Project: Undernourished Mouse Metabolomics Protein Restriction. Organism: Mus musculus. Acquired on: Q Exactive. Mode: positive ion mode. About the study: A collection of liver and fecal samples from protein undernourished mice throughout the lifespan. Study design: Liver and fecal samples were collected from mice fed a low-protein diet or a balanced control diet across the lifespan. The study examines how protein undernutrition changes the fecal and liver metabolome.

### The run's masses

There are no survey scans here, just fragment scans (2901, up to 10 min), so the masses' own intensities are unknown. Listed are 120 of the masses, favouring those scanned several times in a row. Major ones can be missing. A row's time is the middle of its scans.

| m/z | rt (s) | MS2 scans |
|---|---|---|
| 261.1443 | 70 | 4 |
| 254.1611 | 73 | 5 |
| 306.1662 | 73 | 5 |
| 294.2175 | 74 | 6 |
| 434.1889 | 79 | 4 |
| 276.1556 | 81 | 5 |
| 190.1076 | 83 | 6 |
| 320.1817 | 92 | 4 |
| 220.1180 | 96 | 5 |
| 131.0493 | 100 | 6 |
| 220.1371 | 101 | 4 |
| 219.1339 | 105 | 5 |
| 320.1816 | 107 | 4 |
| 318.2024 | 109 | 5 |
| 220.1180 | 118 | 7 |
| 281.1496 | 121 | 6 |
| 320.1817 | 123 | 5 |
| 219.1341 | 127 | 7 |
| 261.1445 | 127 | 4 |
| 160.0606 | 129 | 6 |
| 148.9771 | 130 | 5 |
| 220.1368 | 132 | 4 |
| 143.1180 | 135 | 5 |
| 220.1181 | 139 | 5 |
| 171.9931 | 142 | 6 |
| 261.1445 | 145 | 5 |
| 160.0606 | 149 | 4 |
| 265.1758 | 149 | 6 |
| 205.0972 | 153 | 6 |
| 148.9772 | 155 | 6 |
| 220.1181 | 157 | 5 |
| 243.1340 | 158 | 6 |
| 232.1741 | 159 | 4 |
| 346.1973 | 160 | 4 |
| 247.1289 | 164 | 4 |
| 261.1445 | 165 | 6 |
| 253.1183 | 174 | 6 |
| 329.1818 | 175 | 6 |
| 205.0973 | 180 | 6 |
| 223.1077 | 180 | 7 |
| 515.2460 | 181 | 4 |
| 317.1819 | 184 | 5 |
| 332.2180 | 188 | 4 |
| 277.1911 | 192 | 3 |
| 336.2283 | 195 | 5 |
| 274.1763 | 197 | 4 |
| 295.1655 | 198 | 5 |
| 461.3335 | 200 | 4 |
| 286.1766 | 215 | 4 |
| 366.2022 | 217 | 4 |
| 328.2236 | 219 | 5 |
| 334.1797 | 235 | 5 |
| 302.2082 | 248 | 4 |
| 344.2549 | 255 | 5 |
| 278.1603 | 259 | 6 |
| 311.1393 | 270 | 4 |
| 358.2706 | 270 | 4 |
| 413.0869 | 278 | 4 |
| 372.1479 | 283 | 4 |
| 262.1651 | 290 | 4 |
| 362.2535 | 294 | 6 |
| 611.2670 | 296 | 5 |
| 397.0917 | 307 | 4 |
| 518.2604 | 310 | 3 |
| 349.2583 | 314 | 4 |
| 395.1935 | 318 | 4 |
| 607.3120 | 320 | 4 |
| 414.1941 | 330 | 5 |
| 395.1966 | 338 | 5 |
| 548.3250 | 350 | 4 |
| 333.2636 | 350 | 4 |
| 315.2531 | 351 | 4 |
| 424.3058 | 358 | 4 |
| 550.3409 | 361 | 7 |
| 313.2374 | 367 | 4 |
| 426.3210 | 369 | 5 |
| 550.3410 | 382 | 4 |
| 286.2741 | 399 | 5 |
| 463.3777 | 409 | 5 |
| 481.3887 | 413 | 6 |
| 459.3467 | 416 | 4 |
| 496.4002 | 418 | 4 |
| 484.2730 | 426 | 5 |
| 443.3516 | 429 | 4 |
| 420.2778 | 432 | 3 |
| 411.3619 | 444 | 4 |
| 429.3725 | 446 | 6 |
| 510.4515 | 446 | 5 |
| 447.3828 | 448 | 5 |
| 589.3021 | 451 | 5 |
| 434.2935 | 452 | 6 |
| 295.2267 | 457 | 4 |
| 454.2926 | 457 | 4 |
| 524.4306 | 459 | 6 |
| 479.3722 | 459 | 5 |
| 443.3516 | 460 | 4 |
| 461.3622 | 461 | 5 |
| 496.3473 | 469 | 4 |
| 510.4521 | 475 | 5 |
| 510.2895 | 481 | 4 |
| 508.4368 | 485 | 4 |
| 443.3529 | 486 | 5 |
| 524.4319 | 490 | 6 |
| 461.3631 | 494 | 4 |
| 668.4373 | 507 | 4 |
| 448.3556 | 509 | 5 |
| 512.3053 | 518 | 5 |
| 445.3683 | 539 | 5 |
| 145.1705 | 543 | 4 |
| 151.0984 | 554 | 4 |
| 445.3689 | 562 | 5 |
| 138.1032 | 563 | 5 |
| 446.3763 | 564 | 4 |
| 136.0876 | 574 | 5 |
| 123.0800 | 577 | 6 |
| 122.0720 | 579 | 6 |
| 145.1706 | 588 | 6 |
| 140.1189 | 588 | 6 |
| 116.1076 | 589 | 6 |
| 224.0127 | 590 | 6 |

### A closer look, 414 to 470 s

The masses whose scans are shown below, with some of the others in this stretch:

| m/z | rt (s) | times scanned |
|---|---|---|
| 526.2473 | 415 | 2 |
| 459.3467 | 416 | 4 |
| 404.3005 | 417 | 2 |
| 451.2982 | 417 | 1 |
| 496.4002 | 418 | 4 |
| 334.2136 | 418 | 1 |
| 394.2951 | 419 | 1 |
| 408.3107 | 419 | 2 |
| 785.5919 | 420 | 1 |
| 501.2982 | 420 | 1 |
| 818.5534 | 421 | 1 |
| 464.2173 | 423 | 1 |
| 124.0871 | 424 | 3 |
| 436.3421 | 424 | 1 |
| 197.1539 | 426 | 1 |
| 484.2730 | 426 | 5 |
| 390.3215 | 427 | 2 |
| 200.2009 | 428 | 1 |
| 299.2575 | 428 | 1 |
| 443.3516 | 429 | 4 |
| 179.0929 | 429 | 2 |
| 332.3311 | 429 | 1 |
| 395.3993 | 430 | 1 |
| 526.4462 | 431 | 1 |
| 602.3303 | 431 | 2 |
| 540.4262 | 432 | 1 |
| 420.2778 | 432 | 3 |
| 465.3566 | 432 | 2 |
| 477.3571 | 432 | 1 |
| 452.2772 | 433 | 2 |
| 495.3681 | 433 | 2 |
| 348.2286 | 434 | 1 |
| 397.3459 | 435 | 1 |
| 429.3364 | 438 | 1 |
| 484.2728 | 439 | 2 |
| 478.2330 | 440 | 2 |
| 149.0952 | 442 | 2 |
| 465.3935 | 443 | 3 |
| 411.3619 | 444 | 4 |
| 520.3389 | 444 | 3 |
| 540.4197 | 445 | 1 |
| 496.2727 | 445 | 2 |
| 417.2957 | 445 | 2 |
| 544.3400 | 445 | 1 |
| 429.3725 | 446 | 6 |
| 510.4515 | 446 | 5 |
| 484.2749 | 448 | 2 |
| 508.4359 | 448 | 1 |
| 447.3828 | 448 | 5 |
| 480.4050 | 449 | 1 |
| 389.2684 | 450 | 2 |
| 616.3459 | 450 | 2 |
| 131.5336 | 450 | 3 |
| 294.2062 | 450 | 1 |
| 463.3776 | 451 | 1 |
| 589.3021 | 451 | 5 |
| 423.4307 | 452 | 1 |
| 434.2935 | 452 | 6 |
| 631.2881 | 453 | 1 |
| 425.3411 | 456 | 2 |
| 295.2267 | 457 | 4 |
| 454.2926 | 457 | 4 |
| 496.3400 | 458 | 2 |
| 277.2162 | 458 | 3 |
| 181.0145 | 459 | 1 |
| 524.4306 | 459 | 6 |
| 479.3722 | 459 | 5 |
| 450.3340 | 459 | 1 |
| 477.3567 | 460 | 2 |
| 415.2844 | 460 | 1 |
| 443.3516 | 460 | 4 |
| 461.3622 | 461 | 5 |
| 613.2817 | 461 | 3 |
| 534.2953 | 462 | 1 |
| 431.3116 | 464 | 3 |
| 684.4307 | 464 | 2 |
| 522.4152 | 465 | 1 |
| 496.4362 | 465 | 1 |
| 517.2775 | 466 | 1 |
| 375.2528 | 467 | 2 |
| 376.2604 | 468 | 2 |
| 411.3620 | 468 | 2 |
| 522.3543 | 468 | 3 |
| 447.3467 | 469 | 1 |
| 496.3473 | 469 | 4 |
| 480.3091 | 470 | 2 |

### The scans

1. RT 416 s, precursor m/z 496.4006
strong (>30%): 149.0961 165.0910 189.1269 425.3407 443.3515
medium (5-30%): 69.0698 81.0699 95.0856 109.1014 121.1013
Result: [M+NH4]+ of C29H50O5; a weak lead is Cc1c(C)c2c(c(C)c1O)CCC(C)(CCCC(C)CCCC(C)(O)CCC(O)C(C)(C)O)O2 or something close to it.
Annotated peaks: 69.0698: C5H9+; 81.0699: C6H9+; 95.0856: C7H11+; 109.1014: C8H13+; 121.1013: C9H13+; 149.0961: C10H13O+; 165.0910: C10H13O2+; 189.1269: C13H17O+; 425.3407: C29H45O2+; 443.3515: C29H47O3+ loss of 2 H2O + NH3

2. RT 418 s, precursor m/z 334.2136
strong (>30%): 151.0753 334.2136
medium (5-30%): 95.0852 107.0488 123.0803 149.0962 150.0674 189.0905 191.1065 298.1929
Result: Fragments with one fitting formula: 149.0962 C10H13O+, 123.0803 C8H11O+, 95.0852 C7H11+. Candidate ion formulas, none certain: C18H28N3O3+ 0.17; C16H33NO4P+ 0.15.

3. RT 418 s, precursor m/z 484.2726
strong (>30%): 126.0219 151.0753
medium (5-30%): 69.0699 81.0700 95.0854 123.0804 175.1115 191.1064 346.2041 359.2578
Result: Likely formula C25H41NO6S ([M+H]+, ion C25H42NO6S+). Class: Prenol lipids.
Annotated peaks: 69.0699: C5H9+; 81.0700: C6H9+; 95.0854: C7H11+; 123.0804: C8H11O+; 126.0219: C2H8NO3S+; 151.0753: C9H11O2+; 175.1115: C12H15O+; 191.1064: C12H15O2+; 346.2041: C17H32NO4S+ loss of C8H10O2; 359.2578: C23H35O3+ loss of C2H7NO3S
Candidates for C25H41NO6S [M+H]+, with the chance of each: Cc1c(O)cc2c(c1C)OC(C)(CCCC(C)CCCC(C)C(=O)NCCS(=O)(=O)O)CC2 (in silico): 0.20; something else: 0.80

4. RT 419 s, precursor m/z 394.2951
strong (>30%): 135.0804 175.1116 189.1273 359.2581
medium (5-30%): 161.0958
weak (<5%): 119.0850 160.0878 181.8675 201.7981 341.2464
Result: Ion formula probably C23H40NO4+.
Annotated peaks: 119.0850: C9H11+; 135.0804: C9H11O+; 161.0958: C11H13O+; 175.1116: C12H15O+; 189.1273: C13H17O+; 341.2464: C23H33O2+ loss of 2 H2O + NH3; 359.2581: C23H35O3+ loss of H2O + NH3

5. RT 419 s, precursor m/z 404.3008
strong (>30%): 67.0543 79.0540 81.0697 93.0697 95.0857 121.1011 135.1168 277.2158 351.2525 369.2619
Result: Likely formula C21H38O6 ([M+NH4]+, ion C21H42NO6+).
Annotated peaks: 67.0543: C5H7+; 79.0540: C6H7+; 81.0697: C6H9+; 93.0697: C7H9+; 95.0857: C7H11+; 121.1011: C9H13+; 135.1168: C10H15+; 277.2158: C18H29O2+; 351.2525: C21H35O4+ loss of 2 H2O + NH3; 369.2619: C21H37O5+ loss of H2O + NH3

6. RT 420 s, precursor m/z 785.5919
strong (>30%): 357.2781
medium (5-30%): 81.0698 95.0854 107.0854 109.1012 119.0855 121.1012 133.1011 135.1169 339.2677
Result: Composition C48H81O8+; not identified further. Class: Steroids and steroid derivatives.
Annotated peaks: 81.0698: C6H9+; 95.0854: C7H11+; 107.0854: C8H11+; 109.1012: C8H13+; 119.0855: C9H11+; 121.1012: C9H13+; 133.1011: C10H13+; 135.1169: C10H15+; 339.2677: C24H35O+; 357.2781: C24H37O2+

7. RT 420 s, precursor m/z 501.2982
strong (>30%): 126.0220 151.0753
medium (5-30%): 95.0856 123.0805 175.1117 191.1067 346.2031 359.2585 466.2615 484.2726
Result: Losses from the precursor: NH3 to 484.2726. Candidate ion formulas, none certain: C25H45N2O6S+ 0.72. If right, neutral C25H41NO6S, [M+NH4]+. If C25H45N2O6S+: assigned ions: 484.2726 C25H42NO6S+, 466.2615 C25H40NO5S+, 359.2585 C23H35O3+, 346.2031 C17H32NO4S+, 191.1067 C12H15O2+, 175.1117 C12H15O+, 151.0753 C9H11O2+, 126.0220 C2H8NO3S+, 123.0805 C8H11O+, 95.0856 C7H11+.

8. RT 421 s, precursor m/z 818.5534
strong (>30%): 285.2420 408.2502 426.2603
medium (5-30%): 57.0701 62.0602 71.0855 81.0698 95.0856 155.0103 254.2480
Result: Fragments with one fitting formula: 95.0856 C7H11+, 81.0698 C6H9+, 71.0855 C5H11+, 62.0602 C2H8NO+, 57.0701 C4H9+.

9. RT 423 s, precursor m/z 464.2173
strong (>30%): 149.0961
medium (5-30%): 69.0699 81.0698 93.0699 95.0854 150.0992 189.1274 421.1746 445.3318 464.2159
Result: Fragments with one fitting formula: 149.0961 C10H13O+, 95.0854 C7H11+, 93.0699 C7H9+, 81.0698 C6H9+, 69.0699 C5H9+. Candidate ion formulas, none certain: C26H30N3O5+ 0.10.

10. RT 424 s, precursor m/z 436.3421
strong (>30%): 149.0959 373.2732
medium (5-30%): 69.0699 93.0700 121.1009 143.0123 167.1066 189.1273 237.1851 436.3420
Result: Composition C26H46NO4+; not identified further.
Annotated peaks: 69.0699: C5H9+; 93.0700: C7H9+; 121.1009: C9H13+; 149.0959: C10H13O+; 167.1066: C10H15O2+; 189.1273: C13H17O+; 237.1851: C15H25O2+ loss of C11H21NO2; 373.2732: C24H37O3+; 436.3420: precursor

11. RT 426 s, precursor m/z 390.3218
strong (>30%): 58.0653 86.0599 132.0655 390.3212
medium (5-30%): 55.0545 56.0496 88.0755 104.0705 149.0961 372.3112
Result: Likely formula C21H43NO5 ([M+H]+, ion C21H44NO5+).
Annotated peaks: 55.0545: C4H7+; 56.0496: C3H6N+; 58.0653: C3H8N+; 86.0599: C4H8NO+; 88.0755: C4H10NO+; 104.0705: C4H10NO2+; 132.0655: C5H10NO3+; 149.0961: C10H13O+; 372.3112: C21H42NO4+ loss of H2O; 390.3212: precursor

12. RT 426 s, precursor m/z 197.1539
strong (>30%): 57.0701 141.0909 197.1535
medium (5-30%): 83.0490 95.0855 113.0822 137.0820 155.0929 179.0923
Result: Likely formula C12H20O2 ([M+H]+, ion C12H21O2+).
Annotated peaks: 57.0701: C4H9+ loss of C8H12O2; 83.0490: C5H7O+ loss of C7H14O; 95.0855: C7H11+ loss of C5H10O2; 141.0909: C8H13O2+ loss of C4H8; 197.1535: precursor
Candidates for C12H20O2 [M+H]+, with the chance of each: 2-tert-butyl-5,5-dimethylcyclohexane-1,3-dione, CC1(C)CC(=O)C(C(C)(C)C)C(=O)C1: 0.44; 5,5-dimethyl-3-(2-methylpropoxy)cyclohex-2-en-1-one, CC(C)COC1=CC(=O)CC(C)(C)C1: 0.06; something else: 0.50

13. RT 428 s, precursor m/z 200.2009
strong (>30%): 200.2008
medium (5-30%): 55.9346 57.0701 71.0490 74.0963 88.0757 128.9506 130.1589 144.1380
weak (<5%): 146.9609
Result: Likely formula C12H25NO ([M+H]+, ion C12H26NO+).
Annotated peaks: 57.0701: C4H9+ loss of C8H17NO; 71.0490: C4H7O+ loss of C8H19N; 74.0963: C4H12N+ loss of C8H14O; 88.0757: C4H10NO+ loss of C8H16; 130.1589: C8H20N+ loss of C4H6O; 144.1380: C8H18NO+ loss of C4H8; 200.2008: precursor
Candidates for C12H25NO [M+H]+, with the chance of each: N,N-dibutylbutanamide, CCCCN(CCCC)C(=O)CCC: 0.47; something else: 0.53

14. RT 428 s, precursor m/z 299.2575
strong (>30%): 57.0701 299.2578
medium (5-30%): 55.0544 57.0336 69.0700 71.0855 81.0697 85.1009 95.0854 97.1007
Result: Composition C18H35O3+; not identified further. Class: Glycerolipids.
Annotated peaks: 55.0544: C4H7+; 57.0336: C3H5O+; 57.0701: C4H9+; 69.0700: C5H9+; 71.0855: C5H11+; 81.0697: C6H9+; 85.1009: C6H13+; 95.0854: C7H11+; 97.1007: C7H13+; 299.2578: precursor

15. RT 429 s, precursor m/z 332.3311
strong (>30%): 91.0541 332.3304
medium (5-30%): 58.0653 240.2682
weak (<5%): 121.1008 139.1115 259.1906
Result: Composition C23H42N+; not identified further. Class: Benzene and substituted derivatives.
Annotated peaks: 58.0653: C3H8N+; 91.0541: C7H7+; 121.1008: C9H13+; 240.2682: C16H34N+ loss of C7H8; 332.3304: precursor

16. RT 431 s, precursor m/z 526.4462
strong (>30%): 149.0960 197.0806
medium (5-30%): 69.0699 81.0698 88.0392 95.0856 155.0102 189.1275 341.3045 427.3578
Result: The ion is best explained as C31H60NO5+.
Annotated peaks: 69.0699: C5H9+; 81.0698: C6H9+; 95.0856: C7H11+; 149.0960: C10H13O+; 189.1275: C13H17O+; 197.0806: C10H13O4+; 341.3045: C21H41O3+ loss of C10H19NO2; 427.3578: C29H47O2+

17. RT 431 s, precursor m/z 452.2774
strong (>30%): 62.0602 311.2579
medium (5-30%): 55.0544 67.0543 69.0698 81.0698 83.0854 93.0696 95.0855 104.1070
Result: Fragments are those of a lysophosphatidylethanolamine. Mass fits LPE 16:1, C21H42NO7P, as [M+H]+.
Annotated peaks: 55.0544: C4H7+; 62.0602: C2H8NO+; 67.0543: C5H7+; 69.0698: C5H9+; 81.0698: C6H9+; 83.0854: C6H11+; 93.0696: C7H9+; 95.0855: C7H11+; 311.2579: C19H35O3+ loss of C2H8NO4P

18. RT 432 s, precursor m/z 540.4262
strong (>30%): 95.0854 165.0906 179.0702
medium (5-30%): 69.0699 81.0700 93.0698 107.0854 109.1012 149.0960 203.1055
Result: Composition C31H58NO6+; not identified further.
Annotated peaks: 69.0699: C5H9+; 81.0700: C6H9+; 93.0698: C7H9+; 95.0854: C7H11+; 107.0854: C8H11+; 109.1012: C8H13+; 149.0960: C10H13O+; 165.0906: C10H13O2+; 179.0702: C10H11O3+

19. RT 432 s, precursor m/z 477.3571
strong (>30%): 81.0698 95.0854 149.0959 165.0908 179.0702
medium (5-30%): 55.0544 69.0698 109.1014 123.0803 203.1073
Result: Composition C29H49O5+; not identified further. Class: Prenol lipids.
Annotated peaks: 55.0544: C4H7+; 69.0698: C5H9+; 81.0698: C6H9+; 95.0854: C7H11+; 109.1014: C8H13+; 123.0803: C8H11O+; 149.0959: C10H13O+; 165.0908: C10H13O2+; 179.0702: C10H11O3+; 203.1073: C13H15O2+

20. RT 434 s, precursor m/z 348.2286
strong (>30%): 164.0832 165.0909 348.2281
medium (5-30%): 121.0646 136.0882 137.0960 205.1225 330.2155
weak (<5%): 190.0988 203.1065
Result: Fragments with one fitting formula: 137.0960 C9H13O+, 121.0646 C8H9O+. Candidate ion formulas, none certain: C17H35NO4P+ 0.10.

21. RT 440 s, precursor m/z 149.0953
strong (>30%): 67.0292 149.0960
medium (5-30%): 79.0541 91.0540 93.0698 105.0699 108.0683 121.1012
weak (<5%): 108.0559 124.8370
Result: Ion formula probably C10H13O+. May be an in-source fragment.
Annotated peaks: 79.0541: C6H7+ loss of C4H6O; 91.0540: C7H7+ loss of C3H6O; 93.0698: C7H9+ loss of C3H4O; 105.0699: C8H9+ loss of C2H4O; 121.1012: C9H13+ loss of CO; 149.0960: precursor

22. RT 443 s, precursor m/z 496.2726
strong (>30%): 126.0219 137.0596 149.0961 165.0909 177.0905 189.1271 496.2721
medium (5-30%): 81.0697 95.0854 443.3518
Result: Ion formula probably C26H42NO6S+.
Annotated peaks: 81.0697: C6H9+; 95.0854: C7H11+; 126.0219: C2H8NO3S+; 137.0596: C8H9O2+; 149.0961: C10H13O+; 165.0909: C10H13O2+; 177.0905: C11H13O2+; 189.1271: C13H17O+; 496.2721: precursor
Candidates for C26H41NO6S [M+H]+, with the chance of each: CC(=CCCC1(C)CCc2c(C)c(O)c(C)c(C)c2O1)CCCC(C)C(=O)NCCS(=O)(=O)O (in silico): 0.11; something else: 0.89

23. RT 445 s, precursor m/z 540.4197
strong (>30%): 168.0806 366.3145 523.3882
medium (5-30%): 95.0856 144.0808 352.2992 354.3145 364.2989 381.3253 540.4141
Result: Fragments with one fitting formula: 144.0808 C10H10N+, 95.0856 C7H11+.

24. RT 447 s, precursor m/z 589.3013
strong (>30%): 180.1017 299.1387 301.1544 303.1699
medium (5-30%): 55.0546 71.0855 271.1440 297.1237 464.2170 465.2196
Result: Likely formula C33H40N4O6 ([M+H]+, ion C33H41N4O6+). Class: Tetrapyrroles and derivatives. This scan alone may not settle the call.
Annotated peaks: 55.0546: C4H7+; 71.0855: C5H11+; 180.1017: C10H14NO2+; 271.1440: C16H19N2O2+; 297.1237: C17H17N2O3+; 299.1387: C17H19N2O3+; 301.1544: C17H21N2O3+; 303.1699: C17H23N2O3+; 464.2170: C26H30N3O5+ loss of C7H11NO
Candidates for C33H40N4O6 [M+H]+, with the chance of each: CC=C1C(=Cc2[nH]c(C=C3N=C(CC4NC(=O)C(CC)=C4C)C(C)=C3CCC(=O)O)c(CCC(=O)O)c2C)NC(=O)C1C (in silico): 0.13; something else: 0.87

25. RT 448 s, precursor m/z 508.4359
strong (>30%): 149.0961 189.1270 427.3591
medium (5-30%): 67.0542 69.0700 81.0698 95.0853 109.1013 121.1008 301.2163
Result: Ion formula probably C31H58NO4+.
Annotated peaks: 67.0542: C5H7+; 69.0700: C5H9+; 81.0698: C6H9+; 95.0853: C7H11+; 109.1013: C8H13+; 121.1008: C9H13+; 149.0961: C10H13O+; 189.1270: C13H17O+

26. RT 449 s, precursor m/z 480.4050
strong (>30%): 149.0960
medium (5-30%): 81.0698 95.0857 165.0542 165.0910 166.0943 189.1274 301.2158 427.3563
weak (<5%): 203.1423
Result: [M+NH4]+ of C29H50O4; a weak lead is Cc1c(C)c2c(c(C)c1O)CCC(C)(CCCC(C)CCCC(C)(O)CCCC(C)(C)O)O2 or something close to it. Class: Prenol lipids.
Annotated peaks: 81.0698: C6H9+; 95.0857: C7H11+; 149.0960: C10H13O+; 165.0542: C9H9O3+; 165.0910: C10H13O2+; 189.1274: C13H17O+; 203.1423: C14H19O+; 427.3563: C29H47O2+ loss of 2 H2O + NH3
Candidates for C29H50O4 [M+NH4]+, with the chance of each: Cc1c(C)c2c(c(C)c1O)CCC(C)(CCCC(C)CCCC(C)(O)CCCC(C)(C)O)O2: 0.09; Cc1c(C)c2c(c(C)c1O)CCC(C)(CCCC(C)CC(O)CC(C)CCCC(C)(C)O)O2: 0.03; something else: 0.88

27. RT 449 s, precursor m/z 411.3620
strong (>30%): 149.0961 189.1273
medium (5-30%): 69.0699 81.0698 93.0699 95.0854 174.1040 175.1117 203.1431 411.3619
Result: Composition C29H47O+; not identified further. Class: Prenol lipids.
Annotated peaks: 69.0699: C5H9+; 81.0698: C6H9+; 93.0699: C7H9+; 95.0854: C7H11+; 149.0961: C10H13O+; 174.1040: C12H14O+•; 175.1117: C12H15O+; 189.1273: C13H17O+; 203.1431: C14H19O+; 411.3619: precursor

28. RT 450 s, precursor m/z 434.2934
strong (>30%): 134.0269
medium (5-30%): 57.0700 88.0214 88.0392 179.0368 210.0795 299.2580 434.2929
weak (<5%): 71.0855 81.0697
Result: Likely formula C22H43NO5S ([M+H]+, ion C22H44NO5S+). Class: Carboxylic acids and derivatives.
Annotated peaks: 57.0700: C4H9+; 71.0855: C5H11+; 81.0697: C6H9+; 88.0214: C3H6NS+; 88.0392: C3H6NO2+; 134.0269: C4H8NO2S+; 179.0368: C6H11O4S+; 210.0795: C7H16NO4S+; 299.2580: C18H35O3+ loss of C4H9NO2S; 434.2929: precursor

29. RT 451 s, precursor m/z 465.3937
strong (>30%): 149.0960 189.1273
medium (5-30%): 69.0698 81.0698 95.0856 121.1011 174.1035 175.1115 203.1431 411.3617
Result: Likely formula C29H52O4 ([M+H]+, ion C29H53O4+).
Annotated peaks: 69.0698: C5H9+; 81.0698: C6H9+; 95.0856: C7H11+; 121.1011: C9H13+; 149.0960: C10H13O+; 175.1115: C12H15O+; 189.1273: C13H17O+; 203.1431: C14H19O+; 411.3617: C29H47O+ loss of 3 H2O

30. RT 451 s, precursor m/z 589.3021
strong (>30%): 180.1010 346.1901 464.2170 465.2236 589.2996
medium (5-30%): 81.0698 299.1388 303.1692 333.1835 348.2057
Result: Likely formula C33H40N4O6 ([M+H]+, ion C33H41N4O6+). Class: Tetrapyrroles and derivatives.
Annotated peaks: 81.0698: C6H9+; 180.1010: C10H14NO2+; 299.1388: C17H19N2O3+; 303.1692: C17H23N2O3+; 346.1901: C22H24N3O+; 348.2057: C22H26N3O+; 464.2170: C26H30N3O5+ loss of C7H11NO; 465.2236: C26H31N3O5+•; 589.2996: precursor
Candidates for C33H40N4O6 [M+H]+, with the chance of each: CC=C1C(=Cc2[nH]c(C=C3N=C(CC4NC(=O)C(CC)=C4C)C(C)=C3CCC(=O)O)c(CCC(=O)O)c2C)NC(=O)C1C (in silico): 0.14; something else: 0.86

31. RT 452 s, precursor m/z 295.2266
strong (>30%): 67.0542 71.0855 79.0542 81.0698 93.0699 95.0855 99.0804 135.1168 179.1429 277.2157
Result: Tentatively the lipid FA 18:3;O (C18H30O3, [M+H]+).
Annotated peaks: 67.0542: C5H7+; 71.0855: C5H11+; 79.0542: C6H7+; 81.0698: C6H9+; 93.0699: C7H9+; 95.0855: C7H11+; 99.0804: C6H11O+ loss of C12H20O2; 135.1168: C10H15+ loss of C8H16O3; 179.1429: C12H19O+ loss of C6H12O2; 277.2157: C18H29O2+ loss of H2O

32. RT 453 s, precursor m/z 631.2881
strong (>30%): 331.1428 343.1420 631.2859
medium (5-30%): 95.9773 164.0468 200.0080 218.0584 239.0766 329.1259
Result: Ion formula probably C33H44KN4O6+. This ion alone may not settle the call.
Annotated peaks: 164.0468: C7H11KNO+; 239.0766: C9H11N4O4+; 329.1259: C16H22KN2O3+; 343.1420: C17H24KN2O3+; 631.2859: precursor

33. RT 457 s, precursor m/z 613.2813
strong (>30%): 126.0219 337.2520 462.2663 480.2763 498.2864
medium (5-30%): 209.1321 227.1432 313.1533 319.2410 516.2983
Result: [M+NH4]+ of C26H45NO10S2; a weak lead is 3-Sulfocholyltaurine, CC(CCC(=O)NCCS(=O)(=O)O)C1CCC2C3C(O)CC4CC(OS(=O)(=O)O)CCC4(C)C3CC(O)C12C or something close to it. Class: Steroids and steroid derivatives.
Annotated peaks: 126.0219: C2H8NO3S+; 227.1432: C16H19O+; 313.1533: C18H21N2O3+; 516.2983: C26H46NO7S+ loss of H3NO3S
Candidates for C26H45NO10S2 [M+NH4]+, with the chance of each: 3-Sulfocholyltaurine, CC(CCC(=O)NCCS(=O)(=O)O)C1CCC2C3C(O)CC4CC(OS(=O)(=O)O)CCC4(C)C3CC(O)C12C: 0.26; CC(CCC(=O)NCCS(=O)(=O)O)C1CCC2C3C(OS(=O)(=O)O)CC4CC(O)CCC4(C)C3CC(O)C12C: 0.16; something else: 0.58

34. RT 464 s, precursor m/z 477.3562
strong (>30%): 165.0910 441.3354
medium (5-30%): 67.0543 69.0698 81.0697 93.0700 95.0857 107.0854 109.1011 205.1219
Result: Likely formula C29H48O5 ([M+H]+, ion C29H49O5+). Class: Prenol lipids.
Annotated peaks: 67.0543: C5H7+; 69.0698: C5H9+; 81.0697: C6H9+; 93.0700: C7H9+; 95.0857: C7H11+; 107.0854: C8H11+; 109.1011: C8H13+; 165.0910: C10H13O2+; 205.1219: C13H17O2+; 441.3354: C29H45O3+ loss of 2 H2O

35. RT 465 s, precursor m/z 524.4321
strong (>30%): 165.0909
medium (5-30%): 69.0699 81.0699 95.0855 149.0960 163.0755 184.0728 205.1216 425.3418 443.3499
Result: Likely formula C31H54O5 ([M+NH4]+, ion C31H58NO5+). Class: Prenol lipids.
Annotated peaks: 69.0699: C5H9+; 81.0699: C6H9+; 95.0855: C7H11+; 149.0960: C10H13O+; 163.0755: C10H11O2+; 165.0909: C10H13O2+; 205.1216: C13H17O2+; 425.3418: C29H45O2+; 443.3499: C29H47O3+

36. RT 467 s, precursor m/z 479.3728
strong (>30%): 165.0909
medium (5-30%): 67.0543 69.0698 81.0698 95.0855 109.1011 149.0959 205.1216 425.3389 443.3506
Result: [M+H]+ of C29H50O5; a weak lead is Cc1c(C)c2c(c(C)c1O)CCC(C)(CCCC(C)CCCC(C)(O)CCC(O)C(C)(C)O)O2 or something close to it. Class: Prenol lipids.
Annotated peaks: 67.0543: C5H7+; 69.0698: C5H9+; 81.0698: C6H9+; 95.0855: C7H11+; 109.1011: C8H13+; 149.0959: C10H13O+; 165.0909: C10H13O2+; 205.1216: C13H17O2+; 443.3506: C29H47O3+ loss of 2 H2O
Candidates for C29H50O5 [M+H]+, with the chance of each: Cc1c(C)c2c(c(C)c1O)CCC(C)(CCCC(C)CCCC(C)(O)CCC(O)C(C)(C)O)O2: 0.12; CCC(O)C(O)CCC(C)(O)CCCC(C)CCCC1(C)CCc2c(C)c(O)c(C)c(C)c2O1: 0.06; Cc1c(C)c2c(c(C)c1O)CCC(C)(CCCC(CO)CCCC(CO)CCCC(C)CO)O2: 0.04; something else: 0.78

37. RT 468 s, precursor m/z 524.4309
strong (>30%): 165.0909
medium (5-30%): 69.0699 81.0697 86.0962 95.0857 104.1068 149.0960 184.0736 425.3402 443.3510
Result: Ion formula probably C31H58NO5+.
Annotated peaks: 69.0699: C5H9+; 81.0697: C6H9+; 95.0857: C7H11+; 149.0960: C10H13O+; 165.0909: C10H13O2+; 425.3402: C29H45O2+; 443.3510: C29H47O3+

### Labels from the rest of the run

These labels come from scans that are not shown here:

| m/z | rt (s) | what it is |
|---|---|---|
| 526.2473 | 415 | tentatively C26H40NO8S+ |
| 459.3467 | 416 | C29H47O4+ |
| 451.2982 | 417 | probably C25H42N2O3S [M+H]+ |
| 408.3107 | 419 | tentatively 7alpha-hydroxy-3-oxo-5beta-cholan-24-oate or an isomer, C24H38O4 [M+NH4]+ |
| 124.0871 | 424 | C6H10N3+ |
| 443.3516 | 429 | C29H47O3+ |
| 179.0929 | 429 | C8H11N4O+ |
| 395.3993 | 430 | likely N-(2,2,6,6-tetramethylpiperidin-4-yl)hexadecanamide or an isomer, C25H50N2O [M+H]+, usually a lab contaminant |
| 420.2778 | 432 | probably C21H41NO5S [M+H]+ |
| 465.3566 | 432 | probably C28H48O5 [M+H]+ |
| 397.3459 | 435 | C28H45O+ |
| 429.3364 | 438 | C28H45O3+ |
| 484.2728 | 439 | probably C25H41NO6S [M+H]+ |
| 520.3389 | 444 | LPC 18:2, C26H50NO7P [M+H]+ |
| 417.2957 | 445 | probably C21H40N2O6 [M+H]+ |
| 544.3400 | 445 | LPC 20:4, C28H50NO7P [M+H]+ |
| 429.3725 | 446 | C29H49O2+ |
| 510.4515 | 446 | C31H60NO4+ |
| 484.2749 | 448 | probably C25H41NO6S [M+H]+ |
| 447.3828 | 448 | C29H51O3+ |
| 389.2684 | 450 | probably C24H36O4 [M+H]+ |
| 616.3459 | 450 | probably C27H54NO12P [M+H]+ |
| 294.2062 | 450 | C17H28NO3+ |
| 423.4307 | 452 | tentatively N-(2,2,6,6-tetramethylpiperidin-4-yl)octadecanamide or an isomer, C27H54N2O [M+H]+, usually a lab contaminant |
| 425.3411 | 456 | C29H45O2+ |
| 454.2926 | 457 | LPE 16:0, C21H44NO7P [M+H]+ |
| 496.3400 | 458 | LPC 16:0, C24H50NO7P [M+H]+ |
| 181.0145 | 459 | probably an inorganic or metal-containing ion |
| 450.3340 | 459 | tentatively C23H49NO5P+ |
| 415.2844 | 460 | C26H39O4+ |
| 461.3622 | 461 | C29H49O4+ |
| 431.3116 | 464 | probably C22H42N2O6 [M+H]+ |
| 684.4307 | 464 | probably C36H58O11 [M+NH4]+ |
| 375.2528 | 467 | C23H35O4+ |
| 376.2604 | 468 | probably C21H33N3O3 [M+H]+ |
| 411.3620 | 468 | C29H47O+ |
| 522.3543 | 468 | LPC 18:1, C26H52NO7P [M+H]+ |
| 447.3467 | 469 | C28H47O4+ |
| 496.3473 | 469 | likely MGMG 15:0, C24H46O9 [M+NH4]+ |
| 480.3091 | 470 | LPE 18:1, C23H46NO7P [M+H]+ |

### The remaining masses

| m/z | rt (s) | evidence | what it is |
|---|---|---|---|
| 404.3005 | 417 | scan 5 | probably C21H38O6 [M+NH4]+ |
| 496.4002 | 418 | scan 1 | tentatively Cc1c(C)c2c(c(C)c1O)CCC(C)(CCCC(C)CCCC(C)(O)CCC(O)C(C)(C)O)O2 or an isomer, C29H50O5 [M+NH4]+ |
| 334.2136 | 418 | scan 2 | unlabelled |
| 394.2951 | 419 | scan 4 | tentatively C23H40NO4+ |
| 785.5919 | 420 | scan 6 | C48H81O8+ |
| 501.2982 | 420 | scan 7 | unlabelled |
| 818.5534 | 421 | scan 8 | unlabelled |
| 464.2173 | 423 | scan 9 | unlabelled |
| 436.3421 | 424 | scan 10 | C26H46NO4+ |
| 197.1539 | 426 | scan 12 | probably C12H20O2 [M+H]+ |
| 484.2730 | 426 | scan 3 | probably C25H41NO6S [M+H]+ |
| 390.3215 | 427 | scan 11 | probably C21H43NO5 [M+H]+ |
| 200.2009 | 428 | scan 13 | probably C12H25NO [M+H]+ |
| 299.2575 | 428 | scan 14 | C18H35O3+ |
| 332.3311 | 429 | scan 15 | C23H42N+ |
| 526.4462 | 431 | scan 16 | C31H60NO5+ |
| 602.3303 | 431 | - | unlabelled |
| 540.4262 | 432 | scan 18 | C31H58NO6+ |
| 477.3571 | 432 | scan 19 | C29H49O5+ |
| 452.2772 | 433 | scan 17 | LPE 16:1, C21H42NO7P [M+H]+ |
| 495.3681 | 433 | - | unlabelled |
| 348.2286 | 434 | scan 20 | unlabelled |
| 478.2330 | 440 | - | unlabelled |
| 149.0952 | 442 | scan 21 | tentatively C10H13O+ |
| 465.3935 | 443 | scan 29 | probably C29H52O4 [M+H]+ |
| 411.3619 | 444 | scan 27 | C29H47O+ |
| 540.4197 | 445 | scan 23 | unlabelled |
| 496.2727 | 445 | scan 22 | tentatively C26H42NO6S+ |
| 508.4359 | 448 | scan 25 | tentatively C31H58NO4+ |
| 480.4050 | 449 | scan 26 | tentatively Cc1c(C)c2c(c(C)c1O)CCC(C)(CCCC(C)CCCC(C)(O)CCCC(C)(C)O)O2 or an isomer, C29H50O4 [M+NH4]+ |
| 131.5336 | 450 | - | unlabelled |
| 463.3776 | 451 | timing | probably [M+H]+ of the molecule that gives 480.4050 (C29H50O4) |
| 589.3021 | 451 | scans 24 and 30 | probably C33H40N4O6 [M+H]+ |
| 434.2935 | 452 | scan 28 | probably C22H43NO5S [M+H]+ |
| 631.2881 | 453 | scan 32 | tentatively C33H44KN4O6+ |
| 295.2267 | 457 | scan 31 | tentatively FA 18:3;O, C18H30O3 [M+H]+ |
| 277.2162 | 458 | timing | probably [M+H-H2O]+ of the molecule that gives 295.2267 (tentatively FA 18:3;O) |
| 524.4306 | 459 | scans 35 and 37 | probably C31H54O5 [M+NH4]+ |
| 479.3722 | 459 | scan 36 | tentatively Cc1c(C)c2c(c(C)c1O)CCC(C)(CCCC(C)CCCC(C)(O)CCC(O)C(C)(C)O)O2 or an isomer, C29H50O5 [M+H]+ |
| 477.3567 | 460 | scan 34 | probably C29H48O5 [M+H]+ |
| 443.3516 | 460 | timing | probably [M+H-2H2O]+ of the molecule that gives 479.3722 (C29H50O5) |
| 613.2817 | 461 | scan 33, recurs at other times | tentatively 3-Sulfocholyltaurine or an isomer, C26H45NO10S2 [M+NH4]+ (perhaps background, or a peak's tail) |
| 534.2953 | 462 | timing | probably [M+K]+ of the molecule that gives 496.3400 (LPC 16:0) |
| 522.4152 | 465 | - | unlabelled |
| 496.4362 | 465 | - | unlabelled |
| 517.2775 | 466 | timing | probably [M+K]+ of the molecule that gives 496.3473 (likely MGMG 15:0) |

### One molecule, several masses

- At 449 s, 2 masses probably come from one molecule, tentatively Cc1c(C)c2c(c(C)c1O)CCC(C)(CCCC(C)CCCC(C)(O)CCCC(C)(C)O)O2 or an isomer (C29H50O4): 480.4050 [M+NH4]+ and 463.3776 [M+H]+.
- At 457 s, 2 masses probably come from one molecule, tentatively FA 18:3;O (C18H30O3): 295.2267 [M+H]+ and 277.2162 [M+H-H2O]+.
- At 458 s, 2 masses probably come from one molecule, LPC 16:0 (C24H50NO7P): 496.3400 [M+H]+ and 534.2953 [M+K]+.
- At 459 s, 2 masses probably come from one molecule, tentatively Cc1c(C)c2c(c(C)c1O)CCC(C)(CCCC(C)CCCC(C)(O)CCC(O)C(C)(C)O)O2 or an isomer (C29H50O5): 479.3722 [M+H]+ and 443.3516 [M+H-2H2O]+.
- At 469 s, 2 masses probably come from one molecule, likely MGMG 15:0 (C24H46O9): 496.3473 [M+NH4]+ and 517.2775 [M+K]+.